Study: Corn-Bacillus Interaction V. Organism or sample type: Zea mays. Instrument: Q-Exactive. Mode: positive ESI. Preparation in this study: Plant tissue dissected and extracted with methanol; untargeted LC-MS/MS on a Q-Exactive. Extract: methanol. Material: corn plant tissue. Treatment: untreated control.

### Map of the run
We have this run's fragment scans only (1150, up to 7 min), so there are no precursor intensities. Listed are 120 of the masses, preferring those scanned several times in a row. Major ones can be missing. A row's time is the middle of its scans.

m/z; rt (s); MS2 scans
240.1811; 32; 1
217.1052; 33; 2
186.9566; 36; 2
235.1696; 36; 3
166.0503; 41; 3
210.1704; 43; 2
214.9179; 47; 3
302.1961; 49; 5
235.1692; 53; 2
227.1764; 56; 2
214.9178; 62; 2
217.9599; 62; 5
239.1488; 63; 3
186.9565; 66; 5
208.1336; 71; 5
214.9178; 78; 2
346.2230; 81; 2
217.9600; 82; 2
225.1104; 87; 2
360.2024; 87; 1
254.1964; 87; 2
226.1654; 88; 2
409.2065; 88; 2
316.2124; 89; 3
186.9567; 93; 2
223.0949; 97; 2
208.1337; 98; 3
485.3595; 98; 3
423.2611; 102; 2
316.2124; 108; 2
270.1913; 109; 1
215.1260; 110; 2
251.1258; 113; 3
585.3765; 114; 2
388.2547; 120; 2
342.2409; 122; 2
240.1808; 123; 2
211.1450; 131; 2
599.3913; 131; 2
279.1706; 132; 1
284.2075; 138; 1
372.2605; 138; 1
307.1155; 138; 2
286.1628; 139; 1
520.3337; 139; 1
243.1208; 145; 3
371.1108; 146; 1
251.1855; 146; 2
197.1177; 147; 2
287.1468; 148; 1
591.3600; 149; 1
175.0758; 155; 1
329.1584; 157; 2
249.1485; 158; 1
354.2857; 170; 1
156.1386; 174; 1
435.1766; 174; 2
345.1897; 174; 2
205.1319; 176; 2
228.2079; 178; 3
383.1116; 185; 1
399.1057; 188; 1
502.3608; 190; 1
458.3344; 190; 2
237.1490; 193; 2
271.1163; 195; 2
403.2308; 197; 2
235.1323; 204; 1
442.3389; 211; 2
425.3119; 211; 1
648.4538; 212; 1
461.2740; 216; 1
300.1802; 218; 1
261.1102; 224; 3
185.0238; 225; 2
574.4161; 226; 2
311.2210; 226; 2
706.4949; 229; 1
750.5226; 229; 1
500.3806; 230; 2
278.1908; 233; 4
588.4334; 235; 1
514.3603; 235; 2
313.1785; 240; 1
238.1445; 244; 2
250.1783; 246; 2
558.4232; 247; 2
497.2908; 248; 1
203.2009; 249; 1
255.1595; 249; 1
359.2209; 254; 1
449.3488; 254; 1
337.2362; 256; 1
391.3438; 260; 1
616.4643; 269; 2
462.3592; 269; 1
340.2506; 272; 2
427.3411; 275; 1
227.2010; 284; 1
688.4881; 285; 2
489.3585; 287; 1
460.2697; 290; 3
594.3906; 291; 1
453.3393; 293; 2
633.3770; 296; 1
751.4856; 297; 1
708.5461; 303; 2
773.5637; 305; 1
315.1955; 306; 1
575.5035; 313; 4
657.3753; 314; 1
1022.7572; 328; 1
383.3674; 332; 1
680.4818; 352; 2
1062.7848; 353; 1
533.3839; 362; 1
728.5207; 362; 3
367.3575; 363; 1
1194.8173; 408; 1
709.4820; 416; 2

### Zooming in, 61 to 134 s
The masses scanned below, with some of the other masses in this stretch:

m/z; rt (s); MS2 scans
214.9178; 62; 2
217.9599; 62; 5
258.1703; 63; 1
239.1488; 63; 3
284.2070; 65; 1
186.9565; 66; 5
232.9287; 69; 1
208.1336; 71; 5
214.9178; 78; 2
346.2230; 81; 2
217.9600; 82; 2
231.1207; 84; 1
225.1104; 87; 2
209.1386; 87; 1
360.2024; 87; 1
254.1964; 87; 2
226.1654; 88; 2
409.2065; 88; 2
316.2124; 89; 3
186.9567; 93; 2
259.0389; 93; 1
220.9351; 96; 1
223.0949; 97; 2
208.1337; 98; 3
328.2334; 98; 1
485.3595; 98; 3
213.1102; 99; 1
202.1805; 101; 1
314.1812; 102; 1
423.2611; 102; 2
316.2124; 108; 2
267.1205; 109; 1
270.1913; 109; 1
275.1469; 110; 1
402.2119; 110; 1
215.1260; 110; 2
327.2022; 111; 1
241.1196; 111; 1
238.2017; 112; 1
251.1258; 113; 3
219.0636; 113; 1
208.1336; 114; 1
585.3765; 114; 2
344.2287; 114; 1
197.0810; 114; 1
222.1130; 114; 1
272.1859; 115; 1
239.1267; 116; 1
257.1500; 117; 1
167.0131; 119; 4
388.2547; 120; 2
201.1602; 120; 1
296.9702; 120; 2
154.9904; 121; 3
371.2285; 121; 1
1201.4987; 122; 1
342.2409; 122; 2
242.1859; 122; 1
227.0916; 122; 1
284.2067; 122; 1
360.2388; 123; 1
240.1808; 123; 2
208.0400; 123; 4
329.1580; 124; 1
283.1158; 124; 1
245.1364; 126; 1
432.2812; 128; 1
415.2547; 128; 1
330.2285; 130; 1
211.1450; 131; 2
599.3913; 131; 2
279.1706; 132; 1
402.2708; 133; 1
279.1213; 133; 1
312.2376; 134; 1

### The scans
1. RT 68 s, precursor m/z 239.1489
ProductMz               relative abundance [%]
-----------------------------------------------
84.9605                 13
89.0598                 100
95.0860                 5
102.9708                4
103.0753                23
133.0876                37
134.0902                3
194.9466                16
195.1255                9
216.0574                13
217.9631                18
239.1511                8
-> Ion formula C10H23O6+; adduct and structure open. Class: Organooxygen compounds. Possibly formed in the source.
Fragment ions:
239.1511: C10H23O6+ precursor
103.0753: C5H11O2+
95.0860: C7H11+
89.0598: C4H9O2+

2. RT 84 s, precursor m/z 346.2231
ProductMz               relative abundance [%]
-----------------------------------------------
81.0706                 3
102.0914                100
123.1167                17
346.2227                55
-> Likely formula C17H31NO6 ([M+H]+, ion C17H32NO6+).
Fragment ions:
346.2227: C17H32NO6+ precursor
123.1167: C9H15+
102.0914: C5H12NO+
Candidates for C17H31NO6 [M+H]+, with the chance of each:
0.16 CC1(C)CC(OC(=O)CCC(=O)OCCO)CC(C)(C)N1CCO (in silico)
0.05 CC1(C)CC(OCCOC(=O)CCC(=O)O)CC(C)(C)N1CCO (in silico)
0.79 not listed

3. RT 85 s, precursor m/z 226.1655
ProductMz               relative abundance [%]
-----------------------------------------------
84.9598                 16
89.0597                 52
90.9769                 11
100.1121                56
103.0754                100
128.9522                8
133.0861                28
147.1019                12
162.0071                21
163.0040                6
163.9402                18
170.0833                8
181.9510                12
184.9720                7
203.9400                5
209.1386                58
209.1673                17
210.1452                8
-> Ion formula C9H24NO5+; adduct and structure open.
Fragment ions:
209.1386: C9H21O5+
147.1019: C7H15O3+
133.0861: C6H13O3+
103.0754: C5H11O2+
89.0597: C4H9O2+

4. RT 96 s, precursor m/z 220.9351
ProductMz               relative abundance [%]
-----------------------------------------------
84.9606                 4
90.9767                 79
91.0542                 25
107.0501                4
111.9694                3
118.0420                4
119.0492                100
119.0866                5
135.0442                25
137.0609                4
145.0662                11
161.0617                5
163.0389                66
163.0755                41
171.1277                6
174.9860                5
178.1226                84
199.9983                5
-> No formula scored well. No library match.

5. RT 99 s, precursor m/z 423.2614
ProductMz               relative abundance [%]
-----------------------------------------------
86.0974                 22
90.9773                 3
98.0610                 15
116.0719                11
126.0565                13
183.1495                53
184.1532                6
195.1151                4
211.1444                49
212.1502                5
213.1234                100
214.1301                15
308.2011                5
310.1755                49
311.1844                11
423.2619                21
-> Likely formula C21H34N4O5 ([M+H]+, ion C21H35N4O5+). Class: Polypeptides.
Fragment ions:
423.2619: C21H35N4O5+ precursor
311.1844: C17H27O5+
310.1755: C15H24N3O4+
213.1234: C10H17N2O3+
211.1444: C11H19N2O2+
183.1495: C10H19N2O+
98.0610: C5H8NO+
86.0974: C5H12N+
Candidates for C21H34N4O5 [M+H]+, with the chance of each:
0.12 CC(C)CC(N)C(=O)N1CCCC1C(=O)N1CCCC1C(=O)N1CCCC1C(=O)O (in silico)
0.09 CCC(C)C(N)C(=O)N1CCCC1C(=O)N1CCCC1C(=O)N1CCCC1C(=O)O (in silico)
0.79 not listed

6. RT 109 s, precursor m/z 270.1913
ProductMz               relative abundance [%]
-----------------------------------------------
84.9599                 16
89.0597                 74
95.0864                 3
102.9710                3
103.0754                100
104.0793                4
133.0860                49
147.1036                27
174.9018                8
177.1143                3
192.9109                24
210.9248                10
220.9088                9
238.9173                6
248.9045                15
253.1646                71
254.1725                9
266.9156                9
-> Ion formula C11H28NO6+; adduct and structure open. Class: Organooxygen compounds.
Fragment ions:
253.1646: C11H25O6+
133.0860: C6H13O3+
103.0754: C5H11O2+
89.0597: C4H9O2+

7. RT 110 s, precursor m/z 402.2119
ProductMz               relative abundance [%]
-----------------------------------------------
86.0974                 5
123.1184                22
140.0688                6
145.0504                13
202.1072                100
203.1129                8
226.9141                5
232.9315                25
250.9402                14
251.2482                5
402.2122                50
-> Likely formula C19H31NO8 ([M+H]+, ion C19H32NO8+). Class: Carboxylic acids and derivatives. A better scan would help confirm this.
Fragment ions:
402.2122: C19H32NO8+ precursor
202.1072: C9H16NO4+
145.0504: C6H9O4+
86.0974: C5H12N+
Candidates for C19H31NO8 [M+H]+, with the chance of each:
0.18 CC1(C)CC(OC(=O)CCC(=O)O)CC(C)(C)N1CCOC(=O)CCC(=O)O (in silico)
0.82 not listed

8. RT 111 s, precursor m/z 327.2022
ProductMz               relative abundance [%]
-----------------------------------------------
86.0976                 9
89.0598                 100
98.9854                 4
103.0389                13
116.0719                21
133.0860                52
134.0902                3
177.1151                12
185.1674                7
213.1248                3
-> [M+H]+ of C14H30O8; best candidate, uncertain: heptaethylene glycol, OCCOCCOCCOCCOCCOCCOCCO. This ion alone may not settle the call.
Fragment ions:
133.0860: C6H13O3+
103.0389: C4H7O3+
89.0598: C4H9O2+

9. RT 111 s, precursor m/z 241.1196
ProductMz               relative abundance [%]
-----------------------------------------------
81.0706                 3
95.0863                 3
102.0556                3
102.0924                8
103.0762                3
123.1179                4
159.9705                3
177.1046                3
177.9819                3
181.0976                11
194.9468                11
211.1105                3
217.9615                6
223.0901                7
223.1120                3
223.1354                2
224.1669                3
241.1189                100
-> Mass differences fit C2H4O2 to 181.0976. Fragments with one fitting formula: 123.1179 C9H15+, 103.0762 C5H11O2+, 102.0924 C5H12NO+, 102.0556 C4H8NO2+, 95.0863 C7H11+, 81.0706 C6H9+. No formula scored well. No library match.

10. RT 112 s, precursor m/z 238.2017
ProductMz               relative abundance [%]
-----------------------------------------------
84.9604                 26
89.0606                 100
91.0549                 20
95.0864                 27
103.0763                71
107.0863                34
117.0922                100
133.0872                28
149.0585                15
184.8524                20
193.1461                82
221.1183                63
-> Best ion formula, uncertain: C11H28NO4+.
Fragment ions:
117.0922: C6H13O2+
107.0863: C8H11+
103.0763: C5H11O2+
95.0864: C7H11+
91.0549: C7H7+
89.0606: C4H9O2+
Candidates for C11H24O4 [M+NH4]+, with the chance of each:
0.24 1-[2-[2-(2-ethoxyethoxy)ethoxy]ethoxy]propane, CCCOCCOCCOCCOCC
0.76 not listed

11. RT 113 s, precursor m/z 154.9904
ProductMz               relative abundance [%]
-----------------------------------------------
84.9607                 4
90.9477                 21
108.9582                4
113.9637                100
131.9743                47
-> Likely inorganic or metal-containing ion.

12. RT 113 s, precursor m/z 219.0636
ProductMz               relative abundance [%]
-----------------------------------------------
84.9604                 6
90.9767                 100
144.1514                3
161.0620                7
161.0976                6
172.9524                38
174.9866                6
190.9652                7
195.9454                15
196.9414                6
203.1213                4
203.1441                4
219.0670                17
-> Ion formula C10H12NaO4+; adduct and structure open. This ion alone may not settle the call. Some main peaks are unassigned, so the spectrum may be mixed.

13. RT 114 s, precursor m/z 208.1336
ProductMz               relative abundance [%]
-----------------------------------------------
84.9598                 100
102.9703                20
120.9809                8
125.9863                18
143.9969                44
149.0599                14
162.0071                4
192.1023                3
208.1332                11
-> Best ion formula, uncertain: C12H18NO2+. Some main peaks are unassigned, so the spectrum may be mixed.

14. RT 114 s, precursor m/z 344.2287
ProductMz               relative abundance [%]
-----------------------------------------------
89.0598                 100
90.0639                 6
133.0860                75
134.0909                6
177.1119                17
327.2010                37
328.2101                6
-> Comes out with scan 8, and together they fit one molecule, C14H30O8, as [M+H]+ there and [M+NH4]+ here. Best structure, with high confidence: heptaethylene glycol, OCCOCCOCCOCCOCCOCCOCCO (C14H30O8, [M+NH4]+). Class: Organooxygen compounds.
Fragment ions:
327.2010: C14H31O8+
177.1119: C8H17O4+ from *CCOCCOCCOCCO
133.0860: C6H13O3+ from *CCOCCOCCO
89.0598: C4H9O2+ from *CCOCCO
Candidates for C14H30O8 [M+NH4]+, with the chance of each:
0.96 heptaethylene glycol, OCCOCCOCCOCCOCCOCCOCCO
0.04 not listed

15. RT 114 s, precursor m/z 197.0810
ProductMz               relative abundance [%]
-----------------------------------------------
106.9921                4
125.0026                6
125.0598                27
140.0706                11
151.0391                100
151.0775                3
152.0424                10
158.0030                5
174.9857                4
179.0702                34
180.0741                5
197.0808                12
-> [M+H]+ of C10H12O4; best candidate, uncertain: beta-Hydroxypropiovanillone, COc1cc(C(=O)CCO)ccc1O. Class: Organooxygen compounds.
Fragment ions:
197.0808: C10H13O4+ precursor
179.0702: C10H11O3+
151.0391: C8H7O3+
125.0598: C7H9O2+
Candidates for C10H12O4 [M+H]+, with the chance of each:
0.56 beta-Hydroxypropiovanillone, COc1cc(C(=O)CCO)ccc1O
0.03 3-hydroxy-1-(3-hydroxy-4-methoxyphenyl)propan-1-one, COc1ccc(C(=O)CCO)cc1O
0.41 not listed

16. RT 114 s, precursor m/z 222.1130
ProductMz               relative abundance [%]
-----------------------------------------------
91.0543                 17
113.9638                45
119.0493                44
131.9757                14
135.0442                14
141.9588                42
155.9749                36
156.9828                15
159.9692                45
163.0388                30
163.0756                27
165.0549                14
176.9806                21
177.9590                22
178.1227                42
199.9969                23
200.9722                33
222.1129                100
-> Best ion formula, uncertain: C12H16NO3+.

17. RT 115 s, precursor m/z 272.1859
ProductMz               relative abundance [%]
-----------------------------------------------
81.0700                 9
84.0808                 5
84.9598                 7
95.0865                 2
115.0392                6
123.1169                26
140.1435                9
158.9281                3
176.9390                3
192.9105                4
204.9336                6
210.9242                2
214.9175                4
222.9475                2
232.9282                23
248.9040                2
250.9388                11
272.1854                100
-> Likely formula C14H25NO4 ([M+H]+, ion C14H26NO4+).

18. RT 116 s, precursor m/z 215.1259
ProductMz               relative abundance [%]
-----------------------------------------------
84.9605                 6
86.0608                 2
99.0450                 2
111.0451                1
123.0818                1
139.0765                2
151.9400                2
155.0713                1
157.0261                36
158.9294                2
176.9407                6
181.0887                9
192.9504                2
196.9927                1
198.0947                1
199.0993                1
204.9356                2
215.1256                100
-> Best ion formula, uncertain: C9H20NaO4+. This ion alone may not settle the call.

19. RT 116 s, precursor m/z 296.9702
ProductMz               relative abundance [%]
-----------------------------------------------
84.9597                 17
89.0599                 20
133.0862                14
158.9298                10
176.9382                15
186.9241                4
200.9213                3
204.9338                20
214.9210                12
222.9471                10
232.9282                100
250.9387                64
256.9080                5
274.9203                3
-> Likely inorganic or metal-containing ion.

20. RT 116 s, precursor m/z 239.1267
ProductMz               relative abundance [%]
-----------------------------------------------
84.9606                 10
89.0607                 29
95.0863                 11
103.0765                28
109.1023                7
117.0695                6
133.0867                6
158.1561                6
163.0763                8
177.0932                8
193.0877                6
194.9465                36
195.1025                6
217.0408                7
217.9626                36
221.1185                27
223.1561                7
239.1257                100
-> Fragments with one fitting formula: 133.0867 C6H13O3+, 117.0695 C9H9+, 109.1023 C8H13+, 103.0765 C5H11O2+, 95.0863 C7H11+, 89.0607 C4H9O2+. Commonly read as 133.0867 (polyethylene glycol unit), 89.0607 (polyethylene glycol unit), though other structures fit. No formula scored well. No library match.

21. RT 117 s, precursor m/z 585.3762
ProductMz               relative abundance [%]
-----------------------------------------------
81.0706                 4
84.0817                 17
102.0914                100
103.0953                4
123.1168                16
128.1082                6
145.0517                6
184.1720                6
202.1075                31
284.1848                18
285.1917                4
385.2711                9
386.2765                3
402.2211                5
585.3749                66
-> Best ion formula, uncertain: C30H53N2O9+.
Fragment ions:
585.3749: C30H53N2O9+ precursor
385.2711: C20H37N2O5+
284.1848: C15H26NO4+
202.1075: C9H16NO4+
128.1082: C7H14NO+
123.1168: C9H15+
102.0914: C5H12NO+
84.0817: C5H10N+
81.0706: C6H9+
Candidates for C30H52N2O9 [M+H]+, with the chance of each:
0.10 CC1(C)CC(OC(=O)CCC(=O)OC2CC(C)(C)N(CCOC(=O)CCC(=O)O)C(C)(C)C2)CC(C)(C)N1CCO (in silico)
0.90 not listed

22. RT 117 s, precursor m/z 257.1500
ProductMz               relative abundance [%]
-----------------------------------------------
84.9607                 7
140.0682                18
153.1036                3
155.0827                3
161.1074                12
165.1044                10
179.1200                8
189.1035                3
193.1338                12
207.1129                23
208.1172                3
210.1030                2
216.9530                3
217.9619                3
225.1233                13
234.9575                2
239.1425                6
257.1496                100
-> Mass differences fit CH4O to 225.1233, CH2O2 + H2O to 193.1338. No formula scored well. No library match.

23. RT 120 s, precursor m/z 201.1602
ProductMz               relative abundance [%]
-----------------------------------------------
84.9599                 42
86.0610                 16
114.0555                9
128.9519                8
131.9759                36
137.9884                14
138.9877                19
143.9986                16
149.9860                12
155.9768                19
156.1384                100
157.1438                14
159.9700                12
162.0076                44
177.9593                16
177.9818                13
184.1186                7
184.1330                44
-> Ion formula C10H21N2O2+; adduct and structure open. Some main peaks are unassigned, so the spectrum may be mixed.

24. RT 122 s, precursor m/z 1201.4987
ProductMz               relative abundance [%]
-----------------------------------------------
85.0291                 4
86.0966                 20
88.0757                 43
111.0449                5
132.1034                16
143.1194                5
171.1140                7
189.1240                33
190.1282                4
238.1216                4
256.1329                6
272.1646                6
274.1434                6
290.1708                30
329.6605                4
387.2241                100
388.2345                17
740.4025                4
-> Fragments with one fitting formula: 88.0757 C4H10NO+, 86.0966 C5H12N+. Commonly read as 86.0966 (leucine or isoleucine immonium), though other structures fit. No formula scored well. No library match.

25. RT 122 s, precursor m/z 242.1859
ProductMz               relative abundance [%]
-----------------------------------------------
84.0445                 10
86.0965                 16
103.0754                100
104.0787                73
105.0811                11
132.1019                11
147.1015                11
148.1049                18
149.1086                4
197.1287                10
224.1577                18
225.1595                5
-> Mass differences fit C2H7N to 197.1287. Fragments with one fitting formula: 86.0965 C5H12N+, 84.0445 C4H6NO+. Commonly read as 86.0965 (leucine or isoleucine immonium), though other structures fit. No formula scored well. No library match.

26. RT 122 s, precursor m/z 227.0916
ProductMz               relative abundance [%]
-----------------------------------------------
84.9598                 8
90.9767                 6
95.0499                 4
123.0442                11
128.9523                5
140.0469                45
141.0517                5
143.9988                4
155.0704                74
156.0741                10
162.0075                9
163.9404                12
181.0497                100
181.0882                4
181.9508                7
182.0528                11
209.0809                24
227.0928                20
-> Likely formula C11H14O5 ([M+H]+, ion C11H15O5+). Class: Organooxygen compounds.
Fragment ions:
227.0928: C11H15O5+ precursor
209.0809: C11H13O4+
181.0497: C9H9O4+
155.0704: C8H11O3+
140.0469: C7H8O3+•
123.0442: C7H7O2+
Candidates for C11H14O5 [M+H]+, with the chance of each:
0.48 COc1cc(C(=O)CCO)cc(OC)c1O
0.52 not listed

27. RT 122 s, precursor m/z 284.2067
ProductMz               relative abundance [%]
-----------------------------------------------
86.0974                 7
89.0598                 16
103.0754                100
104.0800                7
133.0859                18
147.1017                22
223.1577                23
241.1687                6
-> [M+NH4]+ of C12H26O6; best candidate, uncertain: 2,5,8,11,14,17-Hexaoxaoctadecane, COCCOCCOCCOCCOCCOC.
Fragment ions:
147.1017: C7H15O3+
133.0859: C6H13O3+
103.0754: C5H11O2+
89.0598: C4H9O2+
Candidates for C12H26O6 [M+NH4]+, with the chance of each:
0.54 2,5,8,11,14,17-Hexaoxaoctadecane, COCCOCCOCCOCCOCCOC
0.46 not listed

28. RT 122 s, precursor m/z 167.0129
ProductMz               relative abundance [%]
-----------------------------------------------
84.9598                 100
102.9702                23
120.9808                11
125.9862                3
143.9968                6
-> Likely inorganic or metal-containing ion.

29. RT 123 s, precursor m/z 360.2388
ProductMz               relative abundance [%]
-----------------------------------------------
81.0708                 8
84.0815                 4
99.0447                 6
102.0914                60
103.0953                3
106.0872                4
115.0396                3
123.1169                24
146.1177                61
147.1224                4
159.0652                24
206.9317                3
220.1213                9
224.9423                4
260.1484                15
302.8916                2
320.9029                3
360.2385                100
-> Likely formula C18H33NO6 ([M+H]+, ion C18H34NO6+).
Fragment ions:
360.2385: C18H34NO6+ precursor
260.1484: C12H22NO5+
159.0652: C7H11O4+
146.1177: C7H16NO2+
123.1169: C9H15+
115.0396: C5H7O3+
106.0872: C4H12NO2+
102.0914: C5H12NO+
99.0447: C5H7O2+
84.0815: C5H10N+
81.0708: C6H9+
Candidates for C18H33NO6 [M+H]+, with the chance of each:
0.04 COC(=O)CCC(=O)OC1CC(C)(C)N(OCC(C)(C)O)C(C)(C)C1
0.03 CC(C)(O)CON1C(C)(C)CC(OC(=O)CCCC(=O)O)CC1(C)C
0.03 CC1(C)CC(O)CC(C)(C)N1CCOCCOC(=O)CCCC(=O)O (in silico)
0.90 not listed

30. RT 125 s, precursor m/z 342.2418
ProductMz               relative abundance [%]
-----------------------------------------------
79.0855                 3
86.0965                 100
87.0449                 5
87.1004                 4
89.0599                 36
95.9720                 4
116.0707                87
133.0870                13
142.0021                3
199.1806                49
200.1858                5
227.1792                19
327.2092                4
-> Likely formula C17H31N3O4 ([M+H]+, ion C17H32N3O4+).
Fragment ions:
199.1806: C11H23N2O+
116.0707: C5H10NO2+
87.0449: C4H7O2+
86.0965: C5H12N+
Candidates for C17H31N3O4 [M+H]+, with the chance of each:
0.10 Ile-Ile-Pro, CCC(C)C(N)C(=O)NC(C(=O)N1CCCC1C(=O)O)C(C)CC
0.06 Leu-Leu-Pro, CC(C)CC(N)C(=O)NC(CC(C)C)C(=O)N1CCCC1C(=O)O
0.05 Leu-Ile-Pro, CCC(C)C(NC(=O)C(N)CC(C)C)C(=O)N1CCCC1C(=O)O
0.05 Ile-Leu-Pro, CCC(C)C(N)C(=O)NC(CC(C)C)C(=O)N1CCCC1C(=O)O
0.74 not listed

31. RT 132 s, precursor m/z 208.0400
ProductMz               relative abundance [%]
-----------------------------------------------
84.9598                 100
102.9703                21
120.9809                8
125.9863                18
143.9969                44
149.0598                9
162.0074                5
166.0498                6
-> Reads as calcium adduct ion (CaC7H10N3O2+).

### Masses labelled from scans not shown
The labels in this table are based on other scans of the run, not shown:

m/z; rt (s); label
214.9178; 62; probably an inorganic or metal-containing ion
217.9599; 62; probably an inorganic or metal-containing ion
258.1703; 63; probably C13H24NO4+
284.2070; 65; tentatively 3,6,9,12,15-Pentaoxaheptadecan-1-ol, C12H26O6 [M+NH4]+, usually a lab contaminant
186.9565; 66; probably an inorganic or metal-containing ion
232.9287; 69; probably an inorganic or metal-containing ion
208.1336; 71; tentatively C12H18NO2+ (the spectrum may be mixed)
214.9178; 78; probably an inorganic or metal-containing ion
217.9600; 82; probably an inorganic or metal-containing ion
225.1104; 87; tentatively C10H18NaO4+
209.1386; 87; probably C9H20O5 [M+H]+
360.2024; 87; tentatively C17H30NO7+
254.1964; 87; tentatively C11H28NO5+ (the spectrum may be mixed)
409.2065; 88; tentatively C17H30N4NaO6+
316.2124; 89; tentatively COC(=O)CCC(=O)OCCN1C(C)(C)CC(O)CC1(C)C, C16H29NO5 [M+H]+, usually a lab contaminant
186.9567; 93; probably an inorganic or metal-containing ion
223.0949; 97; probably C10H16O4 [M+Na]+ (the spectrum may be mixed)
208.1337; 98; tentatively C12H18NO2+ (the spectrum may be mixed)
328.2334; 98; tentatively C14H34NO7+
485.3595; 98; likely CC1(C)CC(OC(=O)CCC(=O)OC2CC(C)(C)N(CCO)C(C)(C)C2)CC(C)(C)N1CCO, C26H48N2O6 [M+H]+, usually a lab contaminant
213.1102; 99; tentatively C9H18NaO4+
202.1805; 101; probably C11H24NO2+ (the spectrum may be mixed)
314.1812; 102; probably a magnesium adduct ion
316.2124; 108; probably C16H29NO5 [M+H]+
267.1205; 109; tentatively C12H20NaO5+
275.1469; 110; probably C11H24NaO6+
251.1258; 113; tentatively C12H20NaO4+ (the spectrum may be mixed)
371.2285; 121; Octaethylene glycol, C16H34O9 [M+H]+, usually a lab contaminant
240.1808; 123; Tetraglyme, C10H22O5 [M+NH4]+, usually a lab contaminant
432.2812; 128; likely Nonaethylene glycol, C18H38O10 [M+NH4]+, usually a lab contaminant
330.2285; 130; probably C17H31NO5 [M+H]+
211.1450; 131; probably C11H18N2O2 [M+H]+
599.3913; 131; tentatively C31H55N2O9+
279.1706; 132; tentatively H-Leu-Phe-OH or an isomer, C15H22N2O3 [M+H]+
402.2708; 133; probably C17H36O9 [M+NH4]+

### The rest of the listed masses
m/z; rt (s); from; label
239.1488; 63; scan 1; C10H23O6+
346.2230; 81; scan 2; probably C17H31NO6 [M+H]+
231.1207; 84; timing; probably [M+Na]+ of the molecule that gives 209.1386 (C9H20O5)
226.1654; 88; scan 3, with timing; probably [M+NH4]+ of the molecule that gives 209.1386 (C9H20O5)
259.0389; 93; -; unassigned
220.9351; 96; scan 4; unassigned
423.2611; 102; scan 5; probably C21H34N4O5 [M+H]+
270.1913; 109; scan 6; C11H28NO6+
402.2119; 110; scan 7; probably C19H31NO8 [M+H]+
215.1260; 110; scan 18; tentatively C9H20NaO4+
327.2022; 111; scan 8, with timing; probably [M+H]+ of the molecule that gives 344.2287 (heptaethylene glycol), usually a lab contaminant
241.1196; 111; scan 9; unassigned
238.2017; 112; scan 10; tentatively C11H28NO4+
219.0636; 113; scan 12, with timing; probably [M+Na]+ of the molecule that gives 197.0810 (tentatively beta-Hydroxypropiovanillone)
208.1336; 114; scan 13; tentatively C12H18NO2+ (the spectrum may be mixed)
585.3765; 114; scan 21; tentatively C30H53N2O9+
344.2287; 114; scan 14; heptaethylene glycol, C14H30O8 [M+NH4]+, usually a lab contaminant
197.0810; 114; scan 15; tentatively beta-Hydroxypropiovanillone, C10H12O4 [M+H]+
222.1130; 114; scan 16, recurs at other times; tentatively C12H16NO3+ (perhaps background, or a peak's tail)
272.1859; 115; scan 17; probably C14H25NO4 [M+H]+
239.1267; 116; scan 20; unassigned
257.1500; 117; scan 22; unassigned
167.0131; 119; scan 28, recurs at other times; probably an inorganic or metal-containing ion (perhaps background, or a peak's tail)
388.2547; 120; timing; probably [M+NH4]+ of the molecule that gives 371.2285 (Octaethylene glycol), usually a lab contaminant
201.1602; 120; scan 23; probably C10H21N2O2+ (the spectrum may be mixed)
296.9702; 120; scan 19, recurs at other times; probably an inorganic or metal-containing ion (perhaps background, or a peak's tail)
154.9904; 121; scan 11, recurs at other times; probably an inorganic or metal-containing ion (perhaps background, or a peak's tail)
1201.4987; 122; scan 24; unassigned
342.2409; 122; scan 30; probably C17H31N3O4 [M+H]+
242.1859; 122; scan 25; unassigned
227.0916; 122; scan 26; probably C11H14O5 [M+H]+
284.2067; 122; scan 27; tentatively 2,5,8,11,14,17-Hexaoxaoctadecane, C12H26O6 [M+NH4]+, usually a lab contaminant
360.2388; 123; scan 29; probably C18H33NO6 [M+H]+
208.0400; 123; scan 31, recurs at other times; probably a calcium adduct ion (perhaps background, or a peak's tail)
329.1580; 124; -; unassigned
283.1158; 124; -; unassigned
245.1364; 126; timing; probably [M+Na]+ of the molecule that gives 240.1808 (Tetraglyme), usually a lab contaminant
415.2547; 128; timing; probably [M+H]+ of the molecule that gives 432.2812 (likely Nonaethylene glycol), usually a lab contaminant
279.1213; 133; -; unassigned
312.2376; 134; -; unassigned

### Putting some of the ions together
- At 87 s, 3 masses probably come from one molecule, C9H20O5: 209.1386 [M+H]+, 231.1207 [M+Na]+ and 226.1654 [M+NH4]+.
- At 114 s, 2 masses probably come from one molecule, heptaethylene glycol (C14H30O8), usually a lab contaminant: 344.2287 [M+NH4]+ and 327.2022 [M+H]+.
- At 114 s, 2 masses probably come from one molecule, tentatively beta-Hydroxypropiovanillone (C10H12O4): 197.0810 [M+H]+ and 219.0636 [M+Na]+.
- At 121 s, 2 masses probably come from one molecule, Octaethylene glycol (C16H34O9), usually a lab contaminant: 371.2285 [M+H]+ and 388.2547 [M+NH4]+.
- At 123 s, 2 masses probably come from one molecule, Tetraglyme (C10H22O5), usually a lab contaminant: 240.1808 [M+NH4]+ and 245.1364 [M+Na]+.
- At 128 s, 2 masses probably come from one molecule, likely Nonaethylene glycol (C18H38O10), usually a lab contaminant: 432.2812 [M+NH4]+ and 415.2547 [M+H]+.